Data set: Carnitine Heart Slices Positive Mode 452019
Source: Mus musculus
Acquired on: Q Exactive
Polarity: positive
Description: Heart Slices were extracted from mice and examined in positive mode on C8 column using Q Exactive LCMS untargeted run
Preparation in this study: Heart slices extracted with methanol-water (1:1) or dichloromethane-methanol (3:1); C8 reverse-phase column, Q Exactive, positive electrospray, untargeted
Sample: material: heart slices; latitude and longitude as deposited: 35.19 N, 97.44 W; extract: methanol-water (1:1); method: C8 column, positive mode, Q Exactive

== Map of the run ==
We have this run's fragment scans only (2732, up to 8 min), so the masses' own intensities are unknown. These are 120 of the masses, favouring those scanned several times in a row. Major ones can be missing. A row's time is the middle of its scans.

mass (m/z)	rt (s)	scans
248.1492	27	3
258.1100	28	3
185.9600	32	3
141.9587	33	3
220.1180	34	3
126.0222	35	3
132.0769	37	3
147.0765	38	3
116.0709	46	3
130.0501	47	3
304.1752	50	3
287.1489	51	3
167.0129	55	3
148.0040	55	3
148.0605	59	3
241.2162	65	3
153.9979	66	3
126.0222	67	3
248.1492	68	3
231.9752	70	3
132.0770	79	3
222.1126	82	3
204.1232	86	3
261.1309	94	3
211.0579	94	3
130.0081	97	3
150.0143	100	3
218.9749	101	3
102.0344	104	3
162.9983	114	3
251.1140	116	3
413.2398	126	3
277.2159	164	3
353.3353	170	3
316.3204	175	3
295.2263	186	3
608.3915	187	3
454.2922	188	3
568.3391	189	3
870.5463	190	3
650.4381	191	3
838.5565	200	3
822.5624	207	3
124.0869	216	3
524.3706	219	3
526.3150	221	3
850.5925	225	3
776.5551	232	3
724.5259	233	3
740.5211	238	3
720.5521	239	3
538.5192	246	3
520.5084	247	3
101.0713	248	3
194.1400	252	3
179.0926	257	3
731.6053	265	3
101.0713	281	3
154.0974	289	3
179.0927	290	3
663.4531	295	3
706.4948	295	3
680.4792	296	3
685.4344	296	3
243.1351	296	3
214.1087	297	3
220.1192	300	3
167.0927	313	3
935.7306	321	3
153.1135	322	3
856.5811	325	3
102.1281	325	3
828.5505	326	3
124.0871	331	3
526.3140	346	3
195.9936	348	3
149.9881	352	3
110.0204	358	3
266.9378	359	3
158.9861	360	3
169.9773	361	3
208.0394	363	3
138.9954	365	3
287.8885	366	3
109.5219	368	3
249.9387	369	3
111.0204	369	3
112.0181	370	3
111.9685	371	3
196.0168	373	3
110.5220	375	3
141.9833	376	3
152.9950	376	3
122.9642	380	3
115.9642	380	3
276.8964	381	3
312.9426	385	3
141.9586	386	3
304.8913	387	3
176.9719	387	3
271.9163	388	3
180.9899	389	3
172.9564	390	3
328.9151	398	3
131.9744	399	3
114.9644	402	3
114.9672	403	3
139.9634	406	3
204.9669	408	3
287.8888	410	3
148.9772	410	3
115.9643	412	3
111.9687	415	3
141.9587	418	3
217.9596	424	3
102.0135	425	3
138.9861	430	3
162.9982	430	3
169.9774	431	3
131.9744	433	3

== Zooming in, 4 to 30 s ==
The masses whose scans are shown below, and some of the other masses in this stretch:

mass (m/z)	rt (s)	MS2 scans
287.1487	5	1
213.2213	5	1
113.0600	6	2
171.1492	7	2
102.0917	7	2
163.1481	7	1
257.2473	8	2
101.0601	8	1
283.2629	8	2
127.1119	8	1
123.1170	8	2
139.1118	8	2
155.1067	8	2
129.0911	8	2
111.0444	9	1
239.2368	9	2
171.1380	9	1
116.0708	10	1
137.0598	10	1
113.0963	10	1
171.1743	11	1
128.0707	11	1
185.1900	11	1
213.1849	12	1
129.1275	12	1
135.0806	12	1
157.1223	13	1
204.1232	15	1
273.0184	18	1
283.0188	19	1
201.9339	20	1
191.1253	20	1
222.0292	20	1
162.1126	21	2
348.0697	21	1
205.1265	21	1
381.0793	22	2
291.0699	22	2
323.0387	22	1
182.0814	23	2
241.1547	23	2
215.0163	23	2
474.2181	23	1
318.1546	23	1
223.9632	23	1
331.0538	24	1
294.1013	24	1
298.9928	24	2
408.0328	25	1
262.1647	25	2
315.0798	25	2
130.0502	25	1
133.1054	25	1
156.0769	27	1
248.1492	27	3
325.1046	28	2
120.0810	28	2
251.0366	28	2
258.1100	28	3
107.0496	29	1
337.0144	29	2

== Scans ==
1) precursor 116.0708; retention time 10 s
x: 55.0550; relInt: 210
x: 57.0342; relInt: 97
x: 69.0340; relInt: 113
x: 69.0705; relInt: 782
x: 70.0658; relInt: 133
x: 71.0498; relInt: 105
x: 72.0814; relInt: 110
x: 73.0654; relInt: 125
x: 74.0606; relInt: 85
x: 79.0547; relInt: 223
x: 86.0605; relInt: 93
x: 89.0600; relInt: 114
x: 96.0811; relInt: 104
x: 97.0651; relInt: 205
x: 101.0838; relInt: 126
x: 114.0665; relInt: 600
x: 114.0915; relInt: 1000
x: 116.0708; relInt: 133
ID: Mass differences fit HCN to 89.0600, HNCO to 73.0654, CO2 to 72.0814, CH2O2 to 70.0658. The ion is C5H10NO2+. A better scan would help confirm this. Much of the strong signal is not assigned to this ion.

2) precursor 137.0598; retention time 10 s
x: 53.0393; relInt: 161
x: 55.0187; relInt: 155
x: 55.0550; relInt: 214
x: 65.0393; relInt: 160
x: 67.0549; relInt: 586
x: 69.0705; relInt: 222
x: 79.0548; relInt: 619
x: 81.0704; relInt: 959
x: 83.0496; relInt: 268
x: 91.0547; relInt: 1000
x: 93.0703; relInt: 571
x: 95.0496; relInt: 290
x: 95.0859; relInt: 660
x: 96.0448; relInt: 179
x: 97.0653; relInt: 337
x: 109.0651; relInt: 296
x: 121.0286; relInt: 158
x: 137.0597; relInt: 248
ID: Mass differences fit CO to 109.0651, C2H2O to 95.0496, CO2 to 93.0703, CH2O2 to 91.0547. Fragments: 91.0547 C7H7+, 81.0704 C6H9+, 79.0548 C6H7+. Likely formula C8H8O2 ([M+H]+, ion C8H9O2+). (p = 0.77).
Ranked candidates for C8H8O2 [M+H]+: Phenylacetic acid, O=C(O)Cc1ccccc1: 10%; 4-Hydroxyphenylacetaldehyde, O=CCc1ccc(O)cc1: 4%; something else: 86%

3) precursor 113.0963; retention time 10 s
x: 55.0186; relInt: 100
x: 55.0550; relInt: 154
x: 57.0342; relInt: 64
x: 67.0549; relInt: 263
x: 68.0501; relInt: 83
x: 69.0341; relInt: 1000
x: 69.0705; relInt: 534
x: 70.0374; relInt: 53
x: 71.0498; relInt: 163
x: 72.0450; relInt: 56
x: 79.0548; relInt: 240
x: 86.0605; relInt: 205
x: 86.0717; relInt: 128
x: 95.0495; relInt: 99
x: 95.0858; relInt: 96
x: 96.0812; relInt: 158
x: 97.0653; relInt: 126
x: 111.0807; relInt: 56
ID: Mass differences fit C3H6 to 71.0498, C2H6O to 67.0549. Fragments: 79.0548 C6H7+, 69.0705 C5H9+, 69.0341 C4H5O+, 67.0549 C5H7+. Likely formula C7H12O ([M+H]+, ion C7H13O+). (p = 0.88)

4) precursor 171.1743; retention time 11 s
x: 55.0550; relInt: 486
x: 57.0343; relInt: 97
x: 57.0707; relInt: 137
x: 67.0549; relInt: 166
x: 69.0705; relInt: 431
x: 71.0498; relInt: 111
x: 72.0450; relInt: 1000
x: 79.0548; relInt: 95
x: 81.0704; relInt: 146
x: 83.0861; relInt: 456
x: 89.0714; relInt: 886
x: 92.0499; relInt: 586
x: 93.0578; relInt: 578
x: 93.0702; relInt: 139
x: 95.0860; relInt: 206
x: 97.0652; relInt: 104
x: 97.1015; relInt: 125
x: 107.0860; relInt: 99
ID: Assigned ions: 83.0861 C6H11+, 55.0550 C4H7+. Likely formula C11H22O ([M+H]+, ion C11H23O+).

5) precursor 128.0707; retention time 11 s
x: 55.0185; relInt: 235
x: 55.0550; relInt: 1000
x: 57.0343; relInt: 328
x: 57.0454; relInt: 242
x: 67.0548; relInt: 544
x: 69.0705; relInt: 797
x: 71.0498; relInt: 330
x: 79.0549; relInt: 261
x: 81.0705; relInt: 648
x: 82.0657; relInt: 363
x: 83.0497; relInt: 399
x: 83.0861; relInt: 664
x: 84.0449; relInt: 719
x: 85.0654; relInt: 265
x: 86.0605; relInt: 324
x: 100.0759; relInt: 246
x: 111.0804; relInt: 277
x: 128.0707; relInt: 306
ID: Mass differences fit C2H2O to 86.0605, HNCO to 85.0654, CH3NO to 83.0497, CH2O2 to 82.0657. Fragments: 69.0705 C5H9+, 55.0550 C4H7+. Best ion formula, uncertain: C6H10NO2+. (p = 0.78)

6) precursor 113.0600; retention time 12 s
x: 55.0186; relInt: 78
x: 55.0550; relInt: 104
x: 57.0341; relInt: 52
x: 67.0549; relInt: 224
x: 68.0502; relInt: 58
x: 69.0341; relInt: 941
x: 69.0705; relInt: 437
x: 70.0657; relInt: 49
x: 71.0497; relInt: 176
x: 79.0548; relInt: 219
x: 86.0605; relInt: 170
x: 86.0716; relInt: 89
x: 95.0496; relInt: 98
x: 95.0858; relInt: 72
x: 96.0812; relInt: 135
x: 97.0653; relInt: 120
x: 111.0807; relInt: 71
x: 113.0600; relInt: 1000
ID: Mass differences fit H2O to 95.0496, C2H2O to 71.0497, CO2 to 69.0705, CH2O2 to 67.0549. Fragment formulas: 95.0496 C6H7O+, 71.0497 C4H7O+, 69.0705 C5H9+, 69.0341 C4H5O+, 67.0549 C5H7+, 55.0550 C4H7+. Best ion formula, uncertain: C6H9O2+. (p = 0.89)

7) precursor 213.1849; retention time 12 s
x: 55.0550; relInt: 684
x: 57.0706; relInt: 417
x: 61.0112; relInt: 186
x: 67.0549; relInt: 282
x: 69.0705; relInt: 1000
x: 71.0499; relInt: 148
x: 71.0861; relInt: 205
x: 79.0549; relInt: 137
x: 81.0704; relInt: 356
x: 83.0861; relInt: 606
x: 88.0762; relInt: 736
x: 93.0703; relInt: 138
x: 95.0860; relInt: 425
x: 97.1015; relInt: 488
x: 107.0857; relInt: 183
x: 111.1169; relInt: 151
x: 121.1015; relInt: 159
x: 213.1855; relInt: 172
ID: Fragments: 97.1015 C7H13+, 83.0861 C6H11+, 69.0705 C5H9+, 55.0550 C4H7+. The ion is C13H25O2+. (p = 0.99)

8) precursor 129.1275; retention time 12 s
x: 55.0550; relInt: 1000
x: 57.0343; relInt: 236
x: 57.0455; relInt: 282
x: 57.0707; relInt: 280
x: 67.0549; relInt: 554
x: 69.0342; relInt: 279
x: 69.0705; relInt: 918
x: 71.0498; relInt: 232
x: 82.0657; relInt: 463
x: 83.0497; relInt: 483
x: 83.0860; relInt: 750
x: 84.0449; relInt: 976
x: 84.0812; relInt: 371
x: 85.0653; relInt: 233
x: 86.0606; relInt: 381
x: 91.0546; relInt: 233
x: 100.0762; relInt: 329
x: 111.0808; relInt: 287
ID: Mass differences fit C2H6O to 83.0860. Small ions: 84.0812 C5H10N+, 83.0860 C6H11+, 69.0705 C5H9+, 57.0455 C2H5N2+, 55.0550 C4H7+.

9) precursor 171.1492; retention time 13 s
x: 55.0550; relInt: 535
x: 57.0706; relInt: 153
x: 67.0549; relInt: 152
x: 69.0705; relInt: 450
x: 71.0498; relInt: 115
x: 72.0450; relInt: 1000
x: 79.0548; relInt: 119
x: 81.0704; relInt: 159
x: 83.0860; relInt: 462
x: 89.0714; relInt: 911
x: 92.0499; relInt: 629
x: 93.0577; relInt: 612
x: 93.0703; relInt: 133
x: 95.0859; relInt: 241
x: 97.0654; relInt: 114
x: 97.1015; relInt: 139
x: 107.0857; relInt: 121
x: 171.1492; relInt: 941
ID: Assigned product ions: 92.0499 C6H6N+, 89.0714 C3H9N2O+, 72.0450 C3H6NO+, 55.0550 C4H7+. Likely formula C9H18N2O ([M+H]+, ion C9H19N2O+). (p = 0.81).
Ranked candidates for C9H18N2O [M+H]+: 3-Cyclohexyl-1,1-dimethylurea, CN(C)C(=O)NC1CCCCC1: 16%; something else: 84%

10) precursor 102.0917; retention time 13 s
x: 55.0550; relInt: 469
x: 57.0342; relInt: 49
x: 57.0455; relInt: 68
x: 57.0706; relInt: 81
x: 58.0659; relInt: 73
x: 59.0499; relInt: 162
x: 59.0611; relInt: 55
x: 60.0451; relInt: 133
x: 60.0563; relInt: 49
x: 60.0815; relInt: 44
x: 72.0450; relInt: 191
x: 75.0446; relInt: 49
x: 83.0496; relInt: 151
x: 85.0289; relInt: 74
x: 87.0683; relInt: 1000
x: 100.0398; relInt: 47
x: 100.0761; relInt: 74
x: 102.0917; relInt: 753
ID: Mass differences fit C3H6 to 60.0451. Fragment formulas: 72.0450 C3H6NO+, 55.0550 C4H7+. Best ion formula, uncertain: C5H12NO+. Possibly formed in the source. (p = 0.80)

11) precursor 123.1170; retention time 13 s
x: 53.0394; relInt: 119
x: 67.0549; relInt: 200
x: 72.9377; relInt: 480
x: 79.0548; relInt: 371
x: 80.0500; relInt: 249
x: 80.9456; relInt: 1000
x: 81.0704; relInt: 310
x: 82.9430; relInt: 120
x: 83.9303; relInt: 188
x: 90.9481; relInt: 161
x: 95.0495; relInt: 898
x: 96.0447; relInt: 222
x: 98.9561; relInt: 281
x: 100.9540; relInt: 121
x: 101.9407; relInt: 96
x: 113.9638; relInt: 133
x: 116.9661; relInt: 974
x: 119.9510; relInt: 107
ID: Mass differences fit C3H6 to 81.0704, C4H8 to 67.0549. The ion is C9H15+. A better scan would help confirm this. Much of the strong signal is not assigned to this ion.

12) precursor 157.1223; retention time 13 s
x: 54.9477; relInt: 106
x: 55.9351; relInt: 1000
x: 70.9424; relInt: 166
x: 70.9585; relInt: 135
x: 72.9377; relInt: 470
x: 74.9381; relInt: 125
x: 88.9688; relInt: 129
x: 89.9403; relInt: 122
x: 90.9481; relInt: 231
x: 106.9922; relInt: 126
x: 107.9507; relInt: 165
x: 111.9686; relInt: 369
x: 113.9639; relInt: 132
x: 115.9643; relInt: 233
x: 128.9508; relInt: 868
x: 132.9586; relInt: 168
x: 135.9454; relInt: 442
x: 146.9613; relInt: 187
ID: Best ion formula, uncertain: C9H17O2+. A better scan would help confirm this. Much of the strong signal is not assigned to this ion.

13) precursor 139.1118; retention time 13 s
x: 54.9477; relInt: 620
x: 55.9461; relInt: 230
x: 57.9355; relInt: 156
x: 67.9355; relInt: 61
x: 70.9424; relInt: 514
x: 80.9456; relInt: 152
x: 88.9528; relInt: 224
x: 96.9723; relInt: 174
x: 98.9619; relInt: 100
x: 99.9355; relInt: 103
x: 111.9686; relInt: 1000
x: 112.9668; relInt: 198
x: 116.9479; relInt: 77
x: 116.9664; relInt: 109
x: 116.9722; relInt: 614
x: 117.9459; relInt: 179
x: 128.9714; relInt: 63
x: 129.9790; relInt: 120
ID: Reads as inorganic or metal-containing ion. (p = 0.80)

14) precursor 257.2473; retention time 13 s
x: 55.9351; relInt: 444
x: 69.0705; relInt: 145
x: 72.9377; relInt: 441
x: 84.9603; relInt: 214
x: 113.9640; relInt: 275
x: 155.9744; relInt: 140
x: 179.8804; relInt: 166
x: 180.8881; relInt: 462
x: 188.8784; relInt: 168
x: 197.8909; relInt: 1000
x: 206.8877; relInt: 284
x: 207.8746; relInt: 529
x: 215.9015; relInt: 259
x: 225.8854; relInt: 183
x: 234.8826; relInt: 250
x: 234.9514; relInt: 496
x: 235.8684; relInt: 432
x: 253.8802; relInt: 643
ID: Reads as inorganic or metal-containing ion. (p = 0.80)

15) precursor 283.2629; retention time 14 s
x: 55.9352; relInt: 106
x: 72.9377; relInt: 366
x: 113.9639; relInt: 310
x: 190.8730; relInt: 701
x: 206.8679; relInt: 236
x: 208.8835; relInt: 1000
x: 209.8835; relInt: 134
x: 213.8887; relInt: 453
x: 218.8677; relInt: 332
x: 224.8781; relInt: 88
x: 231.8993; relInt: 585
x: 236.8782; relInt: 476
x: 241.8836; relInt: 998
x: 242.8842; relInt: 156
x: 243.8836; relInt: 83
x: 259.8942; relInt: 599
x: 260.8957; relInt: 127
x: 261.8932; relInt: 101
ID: Reads as inorganic or metal-containing ion. (p = 0.80)

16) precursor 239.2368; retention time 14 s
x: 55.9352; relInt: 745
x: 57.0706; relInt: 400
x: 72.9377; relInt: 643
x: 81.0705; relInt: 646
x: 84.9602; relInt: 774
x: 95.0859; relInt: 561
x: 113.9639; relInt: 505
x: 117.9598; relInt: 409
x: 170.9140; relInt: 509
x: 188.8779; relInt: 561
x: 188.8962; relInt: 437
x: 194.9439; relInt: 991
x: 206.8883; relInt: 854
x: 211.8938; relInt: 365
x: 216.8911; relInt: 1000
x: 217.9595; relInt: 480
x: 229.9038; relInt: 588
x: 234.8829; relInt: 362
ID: Fragment formulas: 95.0859 C7H11+, 81.0705 C6H9+. Best ion formula, uncertain: C16H31O+. Much of the strong signal is not assigned to this ion.

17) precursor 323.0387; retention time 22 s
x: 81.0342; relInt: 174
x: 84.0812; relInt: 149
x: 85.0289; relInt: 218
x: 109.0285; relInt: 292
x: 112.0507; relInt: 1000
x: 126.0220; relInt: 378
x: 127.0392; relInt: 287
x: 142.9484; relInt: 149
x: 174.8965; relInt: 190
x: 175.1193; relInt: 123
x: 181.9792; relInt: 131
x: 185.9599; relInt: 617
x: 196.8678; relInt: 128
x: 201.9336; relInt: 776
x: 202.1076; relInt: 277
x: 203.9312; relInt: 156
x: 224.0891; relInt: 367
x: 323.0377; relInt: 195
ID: Small ions: 112.0507 C4H6N3O+, 85.0289 C4H5O2+, 84.0812 C5H10N+, 81.0342 C5H5O+.

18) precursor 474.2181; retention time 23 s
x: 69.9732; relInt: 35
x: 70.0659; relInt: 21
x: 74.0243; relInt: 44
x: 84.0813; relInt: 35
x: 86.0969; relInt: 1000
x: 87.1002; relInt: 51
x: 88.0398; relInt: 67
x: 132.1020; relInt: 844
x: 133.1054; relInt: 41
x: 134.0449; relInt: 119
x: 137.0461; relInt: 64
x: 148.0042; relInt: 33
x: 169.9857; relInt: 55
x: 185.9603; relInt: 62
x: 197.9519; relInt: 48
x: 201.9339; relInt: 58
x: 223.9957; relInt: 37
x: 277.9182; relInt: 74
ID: Small ions: 137.0461 C5H5N4O+, 88.0398 C3H6NO2+, 86.0969 C5H12N+.

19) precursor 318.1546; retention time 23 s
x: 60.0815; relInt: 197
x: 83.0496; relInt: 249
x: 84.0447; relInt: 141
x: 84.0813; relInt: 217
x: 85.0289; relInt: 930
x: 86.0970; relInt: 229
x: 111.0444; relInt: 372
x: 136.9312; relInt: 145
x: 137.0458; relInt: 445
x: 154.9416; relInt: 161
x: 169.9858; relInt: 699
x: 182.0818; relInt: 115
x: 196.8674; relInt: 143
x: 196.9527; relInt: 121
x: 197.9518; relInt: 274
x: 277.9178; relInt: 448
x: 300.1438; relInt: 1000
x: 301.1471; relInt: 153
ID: A weak lead: CAR 7:2;O3, C14H23NO7, [M+H]+. (p = 0.50)

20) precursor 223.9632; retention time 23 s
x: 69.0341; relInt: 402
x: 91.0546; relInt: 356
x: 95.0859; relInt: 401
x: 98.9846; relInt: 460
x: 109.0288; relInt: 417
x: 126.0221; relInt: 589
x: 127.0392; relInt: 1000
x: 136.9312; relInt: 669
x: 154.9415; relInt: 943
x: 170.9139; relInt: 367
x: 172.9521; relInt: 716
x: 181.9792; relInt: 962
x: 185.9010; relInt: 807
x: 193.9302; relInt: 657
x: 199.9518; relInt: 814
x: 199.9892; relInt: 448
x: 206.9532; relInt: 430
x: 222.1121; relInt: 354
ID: Unknown.

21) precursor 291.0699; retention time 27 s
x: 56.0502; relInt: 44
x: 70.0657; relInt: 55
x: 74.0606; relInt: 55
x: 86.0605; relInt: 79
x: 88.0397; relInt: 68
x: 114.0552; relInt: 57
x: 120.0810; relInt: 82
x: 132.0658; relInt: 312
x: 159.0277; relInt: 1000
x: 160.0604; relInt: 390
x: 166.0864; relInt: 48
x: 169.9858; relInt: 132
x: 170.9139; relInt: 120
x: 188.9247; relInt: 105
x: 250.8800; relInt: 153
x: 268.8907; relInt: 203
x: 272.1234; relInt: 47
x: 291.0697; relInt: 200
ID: Mass differences fit C5H8O4 to 159.0277. Assigned ions: 160.0604 C6H10NO4+, 132.0658 C5H10NO3+, 120.0810 C8H10N+, 86.0605 C4H8NO+. Tentatively Inosine, O=c1nc[nH]c2c1ncn2C1OC(CO)C(O)C1O (C10H12N4O5, [M+Na]+). (p = 0.59).
Ranked candidates for C10H12N4O5 [M+Na]+: Inosine, O=c1nc[nH]c2c1ncn2C1OC(CO)C(O)C1O: 59%; 2-(hydroxymethyl)-5-(2-hydroxypurin-9-yl)oxolane-3,4-diol, O=c1nc2c(c[nH]1)ncn2C1OC(CO)C(O)C1O: 3%; 2-(hydroxymethyl)-5-(7H-purin-6-yloxy)oxolane-3,4-diol, OCC1OC(Oc2ncnc3nc[nH]c23)C(O)C1O: 3%; something else: 35%

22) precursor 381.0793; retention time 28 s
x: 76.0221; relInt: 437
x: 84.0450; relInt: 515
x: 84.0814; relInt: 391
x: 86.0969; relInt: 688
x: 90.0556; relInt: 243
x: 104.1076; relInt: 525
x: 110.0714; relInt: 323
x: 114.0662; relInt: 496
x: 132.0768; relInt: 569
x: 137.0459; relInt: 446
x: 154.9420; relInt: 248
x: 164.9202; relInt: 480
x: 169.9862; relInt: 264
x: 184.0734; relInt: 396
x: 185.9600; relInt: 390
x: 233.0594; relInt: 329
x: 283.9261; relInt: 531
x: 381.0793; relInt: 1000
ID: Small ions: 114.0662 C4H8N3O+, 104.1076 C5H14NO+, 86.0969 C5H12N+, 84.0814 C5H10N+, 84.0450 C4H6NO+.

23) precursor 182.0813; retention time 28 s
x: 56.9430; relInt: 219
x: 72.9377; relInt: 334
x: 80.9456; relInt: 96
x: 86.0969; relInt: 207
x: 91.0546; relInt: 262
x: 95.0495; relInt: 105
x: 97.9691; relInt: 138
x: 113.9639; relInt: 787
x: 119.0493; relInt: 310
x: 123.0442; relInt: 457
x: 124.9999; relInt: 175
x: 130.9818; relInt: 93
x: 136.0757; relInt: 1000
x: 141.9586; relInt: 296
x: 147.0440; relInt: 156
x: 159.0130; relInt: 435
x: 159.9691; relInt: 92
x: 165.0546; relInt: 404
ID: Mass differences fit NH3 to 165.0546, H2O + NH3 to 147.0440, CH2O2 to 136.0757. Likely Tyrosine, NC(Cc1ccc(O)cc1)C(=O)O (C9H11NO3, [M+H]+). (p = 0.71).
Ranked candidates for C9H11NO3 [M+H]+: Tyrosine, NC(Cc1ccc(O)cc1)C(=O)O: 71%; something else: 29%

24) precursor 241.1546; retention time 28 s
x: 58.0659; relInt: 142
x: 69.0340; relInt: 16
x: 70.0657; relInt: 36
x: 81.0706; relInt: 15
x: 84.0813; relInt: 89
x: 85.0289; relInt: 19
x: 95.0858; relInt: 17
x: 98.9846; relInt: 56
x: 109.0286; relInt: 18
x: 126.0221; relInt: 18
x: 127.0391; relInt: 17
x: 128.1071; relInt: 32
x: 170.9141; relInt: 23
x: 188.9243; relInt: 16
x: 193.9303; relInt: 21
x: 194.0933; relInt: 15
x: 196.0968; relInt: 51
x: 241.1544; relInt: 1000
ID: Mass differences fit C2H7N to 196.0968. Best ion formula, uncertain: C12H21N2O3+. A better scan would help confirm this. (p = 0.83)

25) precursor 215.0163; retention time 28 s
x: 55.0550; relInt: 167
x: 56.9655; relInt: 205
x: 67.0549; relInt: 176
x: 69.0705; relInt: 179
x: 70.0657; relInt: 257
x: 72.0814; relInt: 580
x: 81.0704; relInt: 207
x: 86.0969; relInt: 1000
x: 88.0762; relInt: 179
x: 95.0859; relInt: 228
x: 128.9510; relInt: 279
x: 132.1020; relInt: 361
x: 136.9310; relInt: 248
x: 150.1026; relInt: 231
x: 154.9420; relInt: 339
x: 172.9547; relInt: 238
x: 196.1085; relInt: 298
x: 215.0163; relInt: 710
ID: Unassigned.

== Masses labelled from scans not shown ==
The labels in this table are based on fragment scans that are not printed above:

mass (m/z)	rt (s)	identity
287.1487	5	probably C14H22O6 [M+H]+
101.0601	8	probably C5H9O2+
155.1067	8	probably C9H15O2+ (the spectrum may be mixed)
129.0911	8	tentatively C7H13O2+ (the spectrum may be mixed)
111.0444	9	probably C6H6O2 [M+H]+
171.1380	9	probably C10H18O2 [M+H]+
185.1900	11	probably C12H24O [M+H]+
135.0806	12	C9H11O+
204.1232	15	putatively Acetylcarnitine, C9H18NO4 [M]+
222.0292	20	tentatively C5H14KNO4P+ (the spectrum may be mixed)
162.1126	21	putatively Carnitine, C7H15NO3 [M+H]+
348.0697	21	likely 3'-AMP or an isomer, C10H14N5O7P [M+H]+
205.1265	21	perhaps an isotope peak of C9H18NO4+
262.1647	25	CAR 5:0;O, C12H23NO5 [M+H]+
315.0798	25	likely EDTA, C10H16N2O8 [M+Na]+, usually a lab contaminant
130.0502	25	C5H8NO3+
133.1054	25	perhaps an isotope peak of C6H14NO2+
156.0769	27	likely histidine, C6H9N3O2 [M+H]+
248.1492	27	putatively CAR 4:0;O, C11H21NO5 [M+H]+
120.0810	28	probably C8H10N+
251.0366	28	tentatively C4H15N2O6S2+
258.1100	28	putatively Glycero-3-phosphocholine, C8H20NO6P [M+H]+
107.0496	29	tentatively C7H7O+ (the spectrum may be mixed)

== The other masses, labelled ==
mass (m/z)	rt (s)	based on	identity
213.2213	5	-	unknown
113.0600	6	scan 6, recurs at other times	tentatively C6H9O2+ (perhaps background, or a peak's tail)
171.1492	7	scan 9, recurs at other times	probably C9H18N2O [M+H]+ (perhaps background, or a peak's tail)
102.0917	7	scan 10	tentatively C5H12NO+
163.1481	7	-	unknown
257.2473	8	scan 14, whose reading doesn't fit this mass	unknown
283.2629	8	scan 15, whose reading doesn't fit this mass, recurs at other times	unknown (perhaps background, or a peak's tail)
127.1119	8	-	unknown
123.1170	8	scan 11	probably C9H15+ (the spectrum may be mixed)
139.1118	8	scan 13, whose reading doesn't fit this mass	unknown
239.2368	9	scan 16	tentatively C16H31O+ (the spectrum may be mixed)
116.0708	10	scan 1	probably C5H10NO2+ (the spectrum may be mixed)
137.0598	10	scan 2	probably C8H8O2 [M+H]+
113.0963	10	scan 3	probably C7H12O [M+H]+
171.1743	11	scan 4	probably C11H22O [M+H]+
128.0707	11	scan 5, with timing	probably [M+NH4]+ of the molecule that gives 111.0444 (C6H6O2)
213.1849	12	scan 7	C13H25O2+
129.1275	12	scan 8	unknown
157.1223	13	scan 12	tentatively C9H17O2+ (the spectrum may be mixed)
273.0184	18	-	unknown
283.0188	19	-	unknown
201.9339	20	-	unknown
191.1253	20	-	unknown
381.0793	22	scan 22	unknown
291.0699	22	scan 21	tentatively Inosine, C10H12N4O5 [M+Na]+
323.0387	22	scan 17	unknown
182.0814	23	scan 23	likely Tyrosine, C9H11NO3 [M+H]+
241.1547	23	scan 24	tentatively C12H21N2O3+
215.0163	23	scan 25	unknown
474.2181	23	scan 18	unknown
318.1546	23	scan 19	tentatively CAR 7:2;O3, C14H23NO7 [M+H]+
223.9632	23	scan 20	unknown
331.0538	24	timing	probably [M+K]+ of the molecule that gives 315.0798 (likely EDTA), usually a lab contaminant
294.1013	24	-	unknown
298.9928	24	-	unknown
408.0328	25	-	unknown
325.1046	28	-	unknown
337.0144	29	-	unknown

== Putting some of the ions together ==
- At 9 s, 2 masses probably come from one molecule, C6H6O2: 111.0444 [M+H]+ and 128.0707 [M+NH4]+.
- At 25 s, 2 masses probably come from one molecule, likely EDTA (C10H16N2O8), usually a lab contaminant: 315.0798 [M+Na]+ and 331.0538 [M+K]+.